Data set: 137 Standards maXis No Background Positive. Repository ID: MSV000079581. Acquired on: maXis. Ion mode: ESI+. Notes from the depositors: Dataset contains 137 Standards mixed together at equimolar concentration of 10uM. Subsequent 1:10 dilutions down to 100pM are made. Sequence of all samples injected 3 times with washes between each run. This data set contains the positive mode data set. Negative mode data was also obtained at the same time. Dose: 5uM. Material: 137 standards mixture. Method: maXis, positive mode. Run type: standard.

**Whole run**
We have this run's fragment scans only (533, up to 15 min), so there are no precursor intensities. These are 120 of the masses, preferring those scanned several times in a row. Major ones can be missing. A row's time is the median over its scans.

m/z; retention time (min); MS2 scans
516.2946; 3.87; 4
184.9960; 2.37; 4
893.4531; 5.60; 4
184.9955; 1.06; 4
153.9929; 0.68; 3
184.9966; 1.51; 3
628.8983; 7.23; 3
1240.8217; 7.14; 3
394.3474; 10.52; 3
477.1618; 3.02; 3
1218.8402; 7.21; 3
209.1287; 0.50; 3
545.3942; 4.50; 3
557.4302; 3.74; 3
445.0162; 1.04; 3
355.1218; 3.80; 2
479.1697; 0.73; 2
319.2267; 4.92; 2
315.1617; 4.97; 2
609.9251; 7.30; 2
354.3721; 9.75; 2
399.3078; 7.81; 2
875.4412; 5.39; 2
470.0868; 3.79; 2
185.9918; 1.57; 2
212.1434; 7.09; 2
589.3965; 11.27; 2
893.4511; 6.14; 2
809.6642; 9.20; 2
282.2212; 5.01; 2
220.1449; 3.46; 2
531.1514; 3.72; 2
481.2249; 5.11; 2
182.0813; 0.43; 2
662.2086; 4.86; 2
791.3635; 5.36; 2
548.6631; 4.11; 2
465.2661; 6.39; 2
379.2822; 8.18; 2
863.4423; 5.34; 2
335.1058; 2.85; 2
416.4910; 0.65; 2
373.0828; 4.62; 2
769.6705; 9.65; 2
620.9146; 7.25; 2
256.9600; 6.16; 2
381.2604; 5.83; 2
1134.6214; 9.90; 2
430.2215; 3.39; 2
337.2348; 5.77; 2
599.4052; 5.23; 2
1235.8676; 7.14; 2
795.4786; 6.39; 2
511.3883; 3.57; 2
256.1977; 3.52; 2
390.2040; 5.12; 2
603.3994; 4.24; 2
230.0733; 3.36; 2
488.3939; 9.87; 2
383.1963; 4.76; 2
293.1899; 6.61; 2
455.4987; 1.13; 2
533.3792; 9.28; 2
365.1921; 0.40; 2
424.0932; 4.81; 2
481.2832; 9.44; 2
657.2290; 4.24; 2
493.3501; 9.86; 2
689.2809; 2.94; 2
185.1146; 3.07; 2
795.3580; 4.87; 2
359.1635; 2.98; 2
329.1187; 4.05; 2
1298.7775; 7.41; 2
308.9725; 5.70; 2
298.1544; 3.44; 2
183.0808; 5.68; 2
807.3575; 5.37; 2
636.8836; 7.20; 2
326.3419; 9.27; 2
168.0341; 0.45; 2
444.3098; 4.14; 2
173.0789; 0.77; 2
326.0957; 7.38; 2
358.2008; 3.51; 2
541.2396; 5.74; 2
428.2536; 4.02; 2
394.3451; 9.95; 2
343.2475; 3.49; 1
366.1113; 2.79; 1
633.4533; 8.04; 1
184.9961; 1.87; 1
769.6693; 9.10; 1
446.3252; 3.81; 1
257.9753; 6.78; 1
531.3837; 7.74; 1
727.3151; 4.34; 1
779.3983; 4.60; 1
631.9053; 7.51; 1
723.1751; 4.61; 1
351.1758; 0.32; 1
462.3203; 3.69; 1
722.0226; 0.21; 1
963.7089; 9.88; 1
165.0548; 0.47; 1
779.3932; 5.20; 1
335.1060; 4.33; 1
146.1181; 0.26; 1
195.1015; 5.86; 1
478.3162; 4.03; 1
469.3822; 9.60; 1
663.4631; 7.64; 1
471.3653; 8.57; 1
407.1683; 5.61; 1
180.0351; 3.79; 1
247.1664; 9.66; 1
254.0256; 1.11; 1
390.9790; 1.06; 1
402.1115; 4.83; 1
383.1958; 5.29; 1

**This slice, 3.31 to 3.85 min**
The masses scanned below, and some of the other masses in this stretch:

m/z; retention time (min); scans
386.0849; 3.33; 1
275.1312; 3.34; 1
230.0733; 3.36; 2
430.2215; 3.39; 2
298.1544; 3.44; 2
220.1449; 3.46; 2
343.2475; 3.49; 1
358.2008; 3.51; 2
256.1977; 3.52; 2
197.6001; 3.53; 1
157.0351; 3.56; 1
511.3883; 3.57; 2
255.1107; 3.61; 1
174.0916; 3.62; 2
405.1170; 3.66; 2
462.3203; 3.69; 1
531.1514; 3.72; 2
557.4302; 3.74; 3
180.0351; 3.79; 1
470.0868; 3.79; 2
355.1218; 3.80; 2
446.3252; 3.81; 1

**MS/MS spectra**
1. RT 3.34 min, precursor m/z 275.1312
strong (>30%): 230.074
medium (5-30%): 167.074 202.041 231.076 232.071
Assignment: C16H19ClN2, seen as [M+H]+; assigned to chlorpheniramine, CN(C)CCC(c1ccc(Cl)cc1)c1ccccn1.
Peaks:
- 202.041 C12H9ClN+ from *C(c1ccc(Cl)cc1)c1ccccn1
- 230.074 C14H13ClN+ (loss of C2H7N)
Structure candidates for C16H19ClN2 [M+H]+, most likely first:
- chlorpheniramine, CN(C)CCC(c1ccc(Cl)cc1)c1ccccn1, p=1.00
- none of these, p=0.00

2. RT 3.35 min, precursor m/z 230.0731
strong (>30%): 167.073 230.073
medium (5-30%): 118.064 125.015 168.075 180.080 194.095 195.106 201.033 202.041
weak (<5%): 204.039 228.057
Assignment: Composition C14H13ClN+; not identified further.
Peaks:
- 118.064 C8H8N+
- 125.015 C7H6Cl+
- 180.080 C13H10N+ (loss of CH3Cl)
- 194.095 C14H12N+ (loss of HCl)
- 202.041 C12H9ClN+ (loss of C2H4)
- 230.073 C14H13ClN+ (precursor)

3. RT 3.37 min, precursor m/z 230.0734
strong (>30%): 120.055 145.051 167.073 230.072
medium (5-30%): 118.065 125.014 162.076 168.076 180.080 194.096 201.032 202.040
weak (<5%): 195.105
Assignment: Composition C14H13ClN+; not identified further. This scan alone may not settle the call.
Peaks:
- 118.065 C8H8N+
- 125.014 C7H6Cl+
- 180.080 C13H10N+ (loss of CH3Cl)
- 194.096 C14H12N+ (loss of HCl)
- 202.040 C12H9ClN+ (loss of C2H4)
- 230.072 C14H13ClN+ (precursor)
Structure candidates for C14H14ClNO [M+H-H2O]+, most likely first:
- 3-(4-chlorophenyl)-3-pyridin-2-ylpropan-1-ol, OCCC(c1ccc(Cl)cc1)c1ccccn1, p=0.17
- none of these, p=0.83

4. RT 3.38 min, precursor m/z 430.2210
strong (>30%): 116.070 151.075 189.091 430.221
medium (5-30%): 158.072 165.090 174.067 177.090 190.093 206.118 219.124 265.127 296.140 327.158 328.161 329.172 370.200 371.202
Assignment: Composition C24H32NO6+; not identified further.
Peaks:
- 116.070 C5H10NO2+
- 151.075 C9H11O2+
- 165.090 C10H13O2+
- 177.090 C11H13O2+
- 189.091 C12H13O2+
- 206.118 C12H16NO2+
- 219.124 C10H19O5+
- 327.158 C20H23O4+
- 329.172 C20H25O4+
- 370.200 C22H28NO4+ (loss of C2H4O2)
- 430.221 C24H32NO6+ (precursor)
Structure candidates for C24H31NO6 [M]+, most likely first:
- COc1ccc(CC2c3cc(OC)c(OC)cc3CC[N+]2(C)CCC(=O)[O-])cc1OC, p=0.51
- none of these, p=0.49

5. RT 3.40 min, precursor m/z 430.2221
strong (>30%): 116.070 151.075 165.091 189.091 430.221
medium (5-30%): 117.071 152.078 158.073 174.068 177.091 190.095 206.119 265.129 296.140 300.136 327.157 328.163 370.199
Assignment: [M]+ of C24H32NO6; best candidate, uncertain: COc1ccc(CC2c3cc(OC)c(OC)cc3CC[N+]2(C)CCC(=O)[O-])cc1OC.
Peaks:
- 116.070 C5H10NO2+
- 151.075 C9H11O2+
- 165.091 C10H13O2+
- 177.091 C11H13O2+
- 189.091 C12H13O2+
- 327.157 C20H23O4+
- 370.199 C22H28NO4+ (loss of C2H4O2)
- 430.221 C24H32NO6+ (precursor)
Structure candidates for C24H31NO6 [M]+, most likely first:
- COc1ccc(CC2c3cc(OC)c(OC)cc3CC[N+]2(C)CCC(=O)[O-])cc1OC, p=0.50
- none of these, p=0.50

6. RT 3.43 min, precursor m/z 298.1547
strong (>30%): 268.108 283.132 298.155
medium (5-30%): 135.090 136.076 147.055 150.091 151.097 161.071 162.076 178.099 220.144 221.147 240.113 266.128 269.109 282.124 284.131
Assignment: C17H20N3O2+; most likely C17H19N3O2 as [M+H]+. No structure assigned.
Peaks:
- 136.076 C8H10NO+
- 147.055 C8H7N2O+
- 150.091 C9H12NO+
- 161.071 C9H9N2O+
- 240.113 C14H14N3O+ (loss of C3H6O)
- 266.128 C16H16N3O+ (loss of CH4O)
- 268.108 C15H14N3O2+ (loss of C2H6)
- 282.124 C16H16N3O2+ (loss of CH4)
- 298.155 C17H20N3O2+ (precursor)
Structure candidates for C17H19N3O2 [M+H]+, most likely first:
- COc1ccc2nc(Cc3ncc(C)c(OC)c3C)[nH]c2c1, p=0.52
- C=C1C(C)=C(OC)C(C)=CN1c1nc2ccc(OC)cc2[nH]1, p=0.16
- COc1ccc2c(c1)=NC(C)(c1ncc(C)c(OC)c1C)N=2, p=0.04
- none of these, p=0.28

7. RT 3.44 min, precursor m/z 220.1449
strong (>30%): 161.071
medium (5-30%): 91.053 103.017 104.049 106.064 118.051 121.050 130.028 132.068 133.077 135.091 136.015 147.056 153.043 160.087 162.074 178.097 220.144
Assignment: C12H18N3O+; most likely C12H17N3O as [M+H]+. No structure assigned. Class: Benzene and substituted derivatives.
Peaks:
- 91.053 C7H7+
- 104.049 C7H6N+
- 106.064 C7H8N+
- 133.077 C8H9N2+ (loss of C4H9NO)
- 135.091 C8H11N2+ (loss of C4H7NO)
- 147.056 C8H7N2O+ (loss of C4H11N)
- 160.087 C9H10N3+ (loss of C3H8O)
- 161.071 C9H9N2O+ (loss of C3H9N)
- 178.097 C9H12N3O+ (loss of C3H6)
- 220.144 C12H18N3O+ (precursor)
Structure candidates for C12H17N3O [M+H]+, most likely first:
- 4-[(methylhydrazinylidene)methyl]-N-propan-2-ylbenzamide, CNN=Cc1ccc(C(=O)NC(C)C)cc1, p=0.49
- none of these, p=0.51

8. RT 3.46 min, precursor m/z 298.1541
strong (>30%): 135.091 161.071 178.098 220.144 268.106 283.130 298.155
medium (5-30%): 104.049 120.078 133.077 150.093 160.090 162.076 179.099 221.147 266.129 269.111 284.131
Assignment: C17H20N3O2+; most likely C17H19N3O2 as [M+H]+. No structure assigned.
Peaks:
- 104.049 C7H6N+
- 120.078 C3H10N3O2+
- 133.077 C8H9N2+
- 135.091 C8H11N2+
- 161.071 C9H9N2O+
- 178.098 C9H12N3O+
- 266.129 C16H16N3O+ (loss of CH4O)
- 268.106 C15H14N3O2+ (loss of C2H6)
- 298.155 C17H20N3O2+ (precursor)
Structure candidates for C17H19N3O2 [M+H]+, most likely first:
- COc1ccc2nc(Cc3ncc(C)c(OC)c3C)[nH]c2c1, p=0.44
- C=C1C(C)=C(OC)C(C)=CN1c1nc2ccc(OC)cc2[nH]1, p=0.12
- none of these, p=0.44

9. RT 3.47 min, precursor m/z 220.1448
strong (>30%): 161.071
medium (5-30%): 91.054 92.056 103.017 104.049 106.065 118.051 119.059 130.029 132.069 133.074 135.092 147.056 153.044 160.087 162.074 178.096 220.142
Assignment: C12H18N3O+; most likely C12H17N3O as [M+H]+. No structure assigned. Class: Benzene and substituted derivatives.
Peaks:
- 91.054 C7H7+
- 104.049 C7H6N+
- 106.065 C7H8N+
- 135.092 C8H11N2+ (loss of C4H7NO)
- 147.056 C8H7N2O+ (loss of C4H11N)
- 160.087 C9H10N3+ (loss of C3H8O)
- 161.071 C9H9N2O+ (loss of C3H9N)
- 178.096 C9H12N3O+ (loss of C3H6)
- 220.142 C12H18N3O+ (precursor)
Structure candidates for C12H17N3O [M+H]+, most likely first:
- 4-[(methylhydrazinylidene)methyl]-N-propan-2-ylbenzamide, CNN=Cc1ccc(C(=O)NC(C)C)cc1, p=0.49
- none of these, p=0.51

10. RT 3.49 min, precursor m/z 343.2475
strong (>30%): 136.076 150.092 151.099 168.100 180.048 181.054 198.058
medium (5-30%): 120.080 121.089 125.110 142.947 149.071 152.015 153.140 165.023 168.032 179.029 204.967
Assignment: Small ions: 153.140 C9H17N2+.

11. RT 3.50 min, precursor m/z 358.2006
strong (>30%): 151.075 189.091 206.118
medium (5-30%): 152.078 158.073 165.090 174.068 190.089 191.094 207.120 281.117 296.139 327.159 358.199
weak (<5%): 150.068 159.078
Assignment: C21H27NO4, seen as [M+H]+. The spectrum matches Laudanosine, COc1ccc(CC2c3cc(OC)c(OC)cc3CCN2C)cc1OC (MSI level 2). (Isoquinolines and derivatives).
Peaks:
- 151.075 C9H11O2+ from *Cc1ccc(OC)c(OC)c1
- 165.090 C10H13O2+
- 189.091 C12H13O2+
- 206.118 C12H16NO2+ from *C1c2cc(OC)c(OC)cc2CCN1C
- 281.117 C18H17O3+
- 327.159 C20H23O4+ (loss of CH5N)
- 358.199 C21H28NO4+ (precursor)

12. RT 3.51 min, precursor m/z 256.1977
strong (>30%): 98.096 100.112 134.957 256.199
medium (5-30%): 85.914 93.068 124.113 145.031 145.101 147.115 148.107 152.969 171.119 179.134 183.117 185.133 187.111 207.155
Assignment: Small ions: 148.107 C5H14N3O2+, 100.112 C6H14N+.

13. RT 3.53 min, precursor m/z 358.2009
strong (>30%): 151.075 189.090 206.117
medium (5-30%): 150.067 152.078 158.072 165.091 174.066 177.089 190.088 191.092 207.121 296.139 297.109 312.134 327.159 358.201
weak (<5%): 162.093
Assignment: Putatively Laudanosine (C21H27NO4, [M+H]+): O(C)c1cc2c(cc1OC)C(Cc1ccc(OC)c(OC)c1)N(C)CC2.
Peaks:
- 151.075 C9H11O2+ from *Cc1ccc(OC)c(OC)c1
- 165.091 C10H13O2+
- 189.090 C12H13O2+
- 190.088 C11H12NO2+
- 206.117 C12H16NO2+ from *C1c2cc(OC)c(OC)cc2CCN1C
- 327.159 C20H23O4+ (loss of CH5N)
- 358.201 C21H28NO4+ (precursor)

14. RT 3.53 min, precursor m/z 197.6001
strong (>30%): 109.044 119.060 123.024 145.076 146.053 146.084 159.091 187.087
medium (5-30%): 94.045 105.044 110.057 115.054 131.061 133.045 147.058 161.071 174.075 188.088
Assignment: Not annotated.

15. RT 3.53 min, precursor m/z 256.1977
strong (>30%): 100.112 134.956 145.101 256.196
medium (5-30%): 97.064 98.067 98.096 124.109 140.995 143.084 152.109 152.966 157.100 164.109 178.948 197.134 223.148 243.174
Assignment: Small ions: 100.112 C6H14N+.

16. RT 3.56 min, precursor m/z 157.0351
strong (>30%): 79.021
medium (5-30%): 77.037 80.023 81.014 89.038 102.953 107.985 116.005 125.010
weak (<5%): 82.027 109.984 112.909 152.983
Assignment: Ion formula probably C4H13O2S2+. The call may need more than this one scan.
Peaks:
- 79.021 C2H7OS+ (loss of C2H6OS)
- 125.010 C3H9OS2+ (loss of CH4O)

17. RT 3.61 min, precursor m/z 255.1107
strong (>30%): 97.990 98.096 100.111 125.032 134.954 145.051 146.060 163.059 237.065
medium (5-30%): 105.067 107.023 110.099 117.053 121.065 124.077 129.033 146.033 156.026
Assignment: Composition C13H16N2NaO2+; not identified further. This ion alone may not settle the call.

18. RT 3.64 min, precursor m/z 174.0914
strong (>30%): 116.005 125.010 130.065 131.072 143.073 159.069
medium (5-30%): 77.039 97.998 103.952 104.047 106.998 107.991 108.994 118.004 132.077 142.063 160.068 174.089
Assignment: Composition C11H12NO+; not identified further.

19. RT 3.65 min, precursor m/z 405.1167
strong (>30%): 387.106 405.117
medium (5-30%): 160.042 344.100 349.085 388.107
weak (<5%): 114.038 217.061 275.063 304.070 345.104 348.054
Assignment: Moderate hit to Tosufloxacin, NC1CCN(c2nc3c(cc2F)c(=O)c(C(=O)O)cn3-c2ccc(F)cc2F)C1; C19H15F3N4O3 as [M+H]+. The formula is firmer than the structure. Compound class: Organoheterocyclic compounds / Diazanaphthalenes.
Peaks:
- 344.100 C18H13F3N3O+ (loss of CH3NO2)
- 387.106 C19H14F3N4O2+ (loss of H2O)
- 405.117 C19H16F3N4O3+ (precursor)

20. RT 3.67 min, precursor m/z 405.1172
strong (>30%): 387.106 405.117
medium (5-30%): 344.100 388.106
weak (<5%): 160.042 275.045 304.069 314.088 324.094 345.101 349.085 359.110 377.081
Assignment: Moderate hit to Tosufloxacin, NC1CCN(c2nc3c(cc2F)c(=O)c(C(=O)O)cn3-c2ccc(F)cc2F)C1; C19H15F3N4O3 as [M+H]+. The formula is firmer than the structure. Belongs to Organoheterocyclic compounds > Diazanaphthalenes.
Peaks:
- 275.045 C14H6F3N2O+
- 314.088 C17H11F3N3+ (loss of C2H5NO3)
- 344.100 C18H13F3N3O+ (loss of CH3NO2)
- 359.110 C18H14F3N4O+ (loss of CH2O2)
- 387.106 C19H14F3N4O2+ (loss of H2O)
- 405.117 C19H16F3N4O3+ (precursor)

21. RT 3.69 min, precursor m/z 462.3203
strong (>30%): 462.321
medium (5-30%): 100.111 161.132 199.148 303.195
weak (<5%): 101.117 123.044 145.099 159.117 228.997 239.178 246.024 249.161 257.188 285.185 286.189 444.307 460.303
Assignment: Ion formula probably C27H44NO5+.
Peaks:
- 100.111 C6H14N+
- 123.044 C7H7O2+
- 159.117 C12H15+
- 161.132 C12H17+
- 199.148 C15H19+
- 239.178 C18H23+
- 285.185 C19H25O2+
- 303.195 C19H27O3+
- 444.307 C27H42NO4+ (loss of H2O)
- 462.321 C27H44NO5+ (precursor)

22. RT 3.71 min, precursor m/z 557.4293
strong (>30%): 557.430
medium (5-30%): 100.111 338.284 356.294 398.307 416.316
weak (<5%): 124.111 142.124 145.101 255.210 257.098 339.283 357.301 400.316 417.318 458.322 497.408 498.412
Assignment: C34H57N2O4, [M]+: Vecuronium or an isomer (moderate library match). CC(=O)OC1CC2CCC3C(CCC4(C)C3CC([N+]3(C)CCCCC3)C4OC(C)=O)C2(C)CC1N1CCCCC1.
Peaks:
- 100.111 C6H14N+
- 124.111 C8H14N+
- 142.124 C8H16NO+
- 145.101 C11H13+
- 255.210 C19H27+
- 338.284 C24H36N+
- 356.294 C24H38NO+
- 398.307 C26H40NO2+
- 416.316 C26H42NO3+
- 458.322 C28H44NO4+ (loss of C6H13N)
- 497.408 C32H53N2O2+ (loss of C2H4O2)
- 557.430 C34H57N2O4+ (precursor)

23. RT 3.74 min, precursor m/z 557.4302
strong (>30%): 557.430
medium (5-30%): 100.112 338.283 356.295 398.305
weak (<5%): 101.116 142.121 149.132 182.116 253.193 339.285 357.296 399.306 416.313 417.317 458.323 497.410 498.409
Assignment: C34H57N2O4, [M]+: Vecuronium or an isomer (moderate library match). C1(OC(C)=O)C([N+]2(C)CCCCC2)CC2C3CCC4CC(OC(C)=O)C(N5CCCCC5)CC4(C)C3CCC21C.
Peaks:
- 100.112 C6H14N+
- 142.121 C8H16NO+
- 149.132 C11H17+
- 182.116 C10H16NO2+
- 338.283 C24H36N+
- 356.295 C24H38NO+
- 398.305 C26H40NO2+
- 416.313 C26H42NO3+
- 458.323 C28H44NO4+ (loss of C6H13N)
- 497.410 C32H53N2O2+ (loss of C2H4O2)
- 557.430 C34H57N2O4+ (precursor)

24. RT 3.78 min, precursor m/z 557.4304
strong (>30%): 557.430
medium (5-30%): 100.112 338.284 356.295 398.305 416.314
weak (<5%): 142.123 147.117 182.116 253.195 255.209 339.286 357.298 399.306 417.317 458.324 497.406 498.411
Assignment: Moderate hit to Vecuronium, CC(=O)OC1CC2CCC3C(CCC4(C)C3CC([N+]3(C)CCCCC3)C4OC(C)=O)C2(C)CC1N1CCCCC1; C34H57N2O4 as [M]+. The formula is firmer than the structure.
Peaks:
- 100.112 C6H14N+
- 142.123 C8H16NO+
- 147.117 C11H15+
- 182.116 C10H16NO2+
- 253.195 C19H25+
- 255.209 C19H27+
- 338.284 C24H36N+
- 356.295 C24H38NO+
- 398.305 C26H40NO2+
- 416.314 C26H42NO3+
- 458.324 C28H44NO4+ (loss of C6H13N)
- 497.406 C32H53N2O2+ (loss of C2H4O2)
- 557.430 C34H57N2O4+ (precursor)

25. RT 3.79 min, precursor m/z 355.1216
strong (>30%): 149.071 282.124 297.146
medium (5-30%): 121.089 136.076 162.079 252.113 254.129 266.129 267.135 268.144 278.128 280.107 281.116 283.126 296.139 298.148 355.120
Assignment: Likely metal adduct ion.

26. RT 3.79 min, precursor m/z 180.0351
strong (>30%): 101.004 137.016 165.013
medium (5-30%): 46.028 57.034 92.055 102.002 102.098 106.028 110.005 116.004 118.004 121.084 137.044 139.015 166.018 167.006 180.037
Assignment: No annotation.

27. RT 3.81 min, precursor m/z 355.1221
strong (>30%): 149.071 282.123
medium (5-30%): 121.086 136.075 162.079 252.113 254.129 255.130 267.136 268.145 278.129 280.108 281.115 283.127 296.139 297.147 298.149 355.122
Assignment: Likely metal adduct ion.

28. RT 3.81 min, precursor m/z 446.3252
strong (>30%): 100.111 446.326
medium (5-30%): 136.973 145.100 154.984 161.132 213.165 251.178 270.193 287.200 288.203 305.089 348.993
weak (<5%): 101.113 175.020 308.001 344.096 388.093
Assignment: Ion formula probably C27H44NO4+.

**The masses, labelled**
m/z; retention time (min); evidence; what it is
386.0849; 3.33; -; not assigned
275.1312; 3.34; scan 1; chlorpheniramine, C16H19ClN2 [M+H]+
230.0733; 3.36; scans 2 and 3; C14H13ClN+
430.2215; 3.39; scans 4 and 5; tentatively COc1ccc(CC2c3cc(OC)c(OC)cc3CC[N+]2(C)CCC(=O)[O-])cc1OC, C24H32NO6 [M]+
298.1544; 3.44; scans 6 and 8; probably C17H19N3O2 [M+H]+
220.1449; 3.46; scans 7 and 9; probably C12H17N3O [M+H]+
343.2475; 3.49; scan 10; not assigned
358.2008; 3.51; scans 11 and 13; putatively Laudanosine, C21H27NO4 [M+H]+
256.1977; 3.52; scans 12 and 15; not assigned
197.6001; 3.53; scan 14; not assigned
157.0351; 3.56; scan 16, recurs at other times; tentatively C4H13O2S2+ (perhaps background, or a peak's tail)
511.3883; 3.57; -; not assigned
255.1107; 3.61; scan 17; probably C13H16N2NaO2+
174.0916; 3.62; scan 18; probably C11H12NO+
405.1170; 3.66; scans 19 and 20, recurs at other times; tentatively Tosufloxacin or an isomer, C19H15F3N4O3 [M+H]+ (perhaps background, or a peak's tail)
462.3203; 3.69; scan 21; tentatively C27H44NO5+
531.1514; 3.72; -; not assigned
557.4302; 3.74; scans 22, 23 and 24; tentatively Vecuronium or an isomer, C34H57N2O4 [M]+
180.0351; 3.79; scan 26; not assigned
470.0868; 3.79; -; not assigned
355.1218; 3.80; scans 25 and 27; probably a metal adduct ion
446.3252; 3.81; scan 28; tentatively C27H44NO4+